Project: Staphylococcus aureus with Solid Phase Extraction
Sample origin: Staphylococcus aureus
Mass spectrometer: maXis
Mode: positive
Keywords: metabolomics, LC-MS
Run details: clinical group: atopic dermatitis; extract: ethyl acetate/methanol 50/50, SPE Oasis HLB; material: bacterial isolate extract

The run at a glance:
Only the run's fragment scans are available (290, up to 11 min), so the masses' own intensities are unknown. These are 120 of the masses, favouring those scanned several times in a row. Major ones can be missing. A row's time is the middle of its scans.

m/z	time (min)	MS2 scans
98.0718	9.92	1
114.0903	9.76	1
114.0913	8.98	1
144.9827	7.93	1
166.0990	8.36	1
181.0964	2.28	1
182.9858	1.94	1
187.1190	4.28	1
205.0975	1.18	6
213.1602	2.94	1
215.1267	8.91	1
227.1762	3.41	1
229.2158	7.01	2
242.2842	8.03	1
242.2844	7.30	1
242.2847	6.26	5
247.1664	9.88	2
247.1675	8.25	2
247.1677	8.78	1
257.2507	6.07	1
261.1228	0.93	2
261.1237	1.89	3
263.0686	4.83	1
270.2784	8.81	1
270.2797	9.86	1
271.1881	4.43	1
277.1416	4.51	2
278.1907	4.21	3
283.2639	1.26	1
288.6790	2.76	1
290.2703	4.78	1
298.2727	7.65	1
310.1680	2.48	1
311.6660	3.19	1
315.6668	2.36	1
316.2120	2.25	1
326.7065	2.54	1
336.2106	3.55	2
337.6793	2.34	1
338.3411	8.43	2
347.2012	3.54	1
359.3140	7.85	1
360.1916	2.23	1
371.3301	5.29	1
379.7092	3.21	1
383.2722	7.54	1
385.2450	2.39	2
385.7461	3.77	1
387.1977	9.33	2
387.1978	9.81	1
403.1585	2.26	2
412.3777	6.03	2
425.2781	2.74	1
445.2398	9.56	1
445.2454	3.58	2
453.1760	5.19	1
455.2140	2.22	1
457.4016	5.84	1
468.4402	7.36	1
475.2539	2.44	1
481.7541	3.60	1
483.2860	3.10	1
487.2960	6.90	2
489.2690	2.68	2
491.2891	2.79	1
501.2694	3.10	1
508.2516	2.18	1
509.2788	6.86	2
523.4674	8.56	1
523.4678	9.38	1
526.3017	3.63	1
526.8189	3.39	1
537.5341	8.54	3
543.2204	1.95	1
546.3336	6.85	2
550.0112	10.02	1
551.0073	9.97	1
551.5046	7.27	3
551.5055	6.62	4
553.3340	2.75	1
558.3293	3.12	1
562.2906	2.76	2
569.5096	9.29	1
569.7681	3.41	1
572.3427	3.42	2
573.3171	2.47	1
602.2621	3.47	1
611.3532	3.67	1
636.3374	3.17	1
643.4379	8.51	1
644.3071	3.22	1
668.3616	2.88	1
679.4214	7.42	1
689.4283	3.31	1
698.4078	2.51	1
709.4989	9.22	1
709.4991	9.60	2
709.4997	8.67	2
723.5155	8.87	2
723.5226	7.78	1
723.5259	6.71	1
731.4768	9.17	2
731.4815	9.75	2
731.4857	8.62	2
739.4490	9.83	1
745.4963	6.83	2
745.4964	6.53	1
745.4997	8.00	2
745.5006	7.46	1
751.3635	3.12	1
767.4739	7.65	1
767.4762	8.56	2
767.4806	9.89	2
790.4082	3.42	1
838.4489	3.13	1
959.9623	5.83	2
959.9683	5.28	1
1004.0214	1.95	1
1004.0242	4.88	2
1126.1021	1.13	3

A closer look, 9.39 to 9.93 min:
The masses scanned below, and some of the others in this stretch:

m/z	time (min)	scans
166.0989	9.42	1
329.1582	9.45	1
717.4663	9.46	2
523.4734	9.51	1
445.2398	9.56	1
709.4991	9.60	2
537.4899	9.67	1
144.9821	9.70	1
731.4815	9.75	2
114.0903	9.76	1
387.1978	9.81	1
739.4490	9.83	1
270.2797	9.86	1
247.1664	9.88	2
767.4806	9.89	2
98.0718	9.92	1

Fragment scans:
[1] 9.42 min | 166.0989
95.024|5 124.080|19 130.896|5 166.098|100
Tentative composition C8H12N3O+. This scan alone may not settle the call.

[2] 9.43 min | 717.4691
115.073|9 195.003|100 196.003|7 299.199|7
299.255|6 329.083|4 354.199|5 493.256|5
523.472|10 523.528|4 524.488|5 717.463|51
Tentative composition C36H71NaO10P+. Estimated probability 0.56.
Assigned peaks:
- 115.073 C6H11O2+
- 299.255 C18H35O3+
- 717.463 C36H71NaO10P+ (precursor)

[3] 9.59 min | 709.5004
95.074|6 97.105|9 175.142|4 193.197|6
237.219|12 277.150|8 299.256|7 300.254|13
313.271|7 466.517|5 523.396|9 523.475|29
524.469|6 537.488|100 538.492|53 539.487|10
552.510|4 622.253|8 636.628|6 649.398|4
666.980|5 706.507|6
Ion C37H74O10P+, likely [M+H]+ of C37H73O10P; structure open. Estimated probability 0.74. Class: Glycerophospholipids.
Assigned peaks:
- 237.219 C16H29O+
- 299.256 C18H35O3+
- 313.271 C19H37O3+
- 523.475 C33H63O4+
- 537.488 C34H65O4+

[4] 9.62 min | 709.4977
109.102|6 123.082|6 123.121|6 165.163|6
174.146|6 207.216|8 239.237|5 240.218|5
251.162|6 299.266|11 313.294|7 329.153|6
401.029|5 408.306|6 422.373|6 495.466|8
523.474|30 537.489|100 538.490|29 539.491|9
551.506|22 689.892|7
Ion C37H74O10P+, likely [M+H]+ of C37H73O10P; structure open. Estimated probability 0.74.
Assigned peaks:
- 109.102 C8H13+
- 165.163 C12H21+
- 239.237 C16H31O+
- 251.162 C15H23O3+
- 523.474 C33H63O4+
- 537.489 C34H65O4+
- 551.506 C35H67O4+

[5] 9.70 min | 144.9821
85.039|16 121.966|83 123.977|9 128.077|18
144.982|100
Tentative composition C5H2N2NaS+. This scan alone may not settle the call. Some main peaks are unassigned, so the spectrum may be mixed.

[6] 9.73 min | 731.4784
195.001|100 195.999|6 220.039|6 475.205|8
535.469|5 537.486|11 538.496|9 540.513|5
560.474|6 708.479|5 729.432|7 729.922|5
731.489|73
Tentative composition C37H73NaO10P+.
Assigned peaks:
- 195.001 C3H9NaO6P+
- 475.205 C20H37NaO9P+
- 731.489 C37H73NaO10P+ (precursor)

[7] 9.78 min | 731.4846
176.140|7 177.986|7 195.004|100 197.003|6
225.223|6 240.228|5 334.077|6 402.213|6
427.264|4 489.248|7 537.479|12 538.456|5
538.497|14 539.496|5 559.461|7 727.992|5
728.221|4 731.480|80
Ion C37H73NaO10P+, likely [M+Na]+ of C37H73O10P; structure open. Estimated probability 0.75. Class: Glycerophospholipids. This scan alone may not settle the call.

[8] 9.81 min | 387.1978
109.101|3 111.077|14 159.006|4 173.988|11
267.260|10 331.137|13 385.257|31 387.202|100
Losses from the precursor: C4H8 to 331.137. Fragments with one fitting formula: 109.101 C8H13+. Formula: undetermined. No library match.

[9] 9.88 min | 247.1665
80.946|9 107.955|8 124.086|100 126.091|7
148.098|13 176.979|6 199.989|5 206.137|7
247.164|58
Tentative composition C12H19N6+. This scan alone may not settle the call. Estimated probability 0.89.
Assigned peaks:
- 124.086 C6H10N3+
- 206.137 C10H16N5+ (C2H3N lost)
- 247.164 C12H19N6+ (precursor)

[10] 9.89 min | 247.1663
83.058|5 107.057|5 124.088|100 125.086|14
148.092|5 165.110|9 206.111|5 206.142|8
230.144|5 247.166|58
Tentative composition C12H19N6+. This scan alone may not settle the call. Estimated probability 0.90.
Assigned peaks:
- 124.088 C6H10N3+
- 247.166 C12H19N6+ (precursor)

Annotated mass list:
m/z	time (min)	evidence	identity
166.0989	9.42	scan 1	tentatively C8H12N3O+
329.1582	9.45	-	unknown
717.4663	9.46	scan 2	tentatively C36H71NaO10P+
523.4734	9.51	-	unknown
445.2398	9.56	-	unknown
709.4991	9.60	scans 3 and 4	probably C37H73O10P [M+H]+
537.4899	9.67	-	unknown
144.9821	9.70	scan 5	tentatively C5H2N2NaS+ (the spectrum may be mixed)
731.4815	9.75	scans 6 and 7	probably C37H73O10P [M+Na]+
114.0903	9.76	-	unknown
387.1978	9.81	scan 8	unknown
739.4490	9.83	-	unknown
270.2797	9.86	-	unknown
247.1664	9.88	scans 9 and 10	tentatively C12H19N6+
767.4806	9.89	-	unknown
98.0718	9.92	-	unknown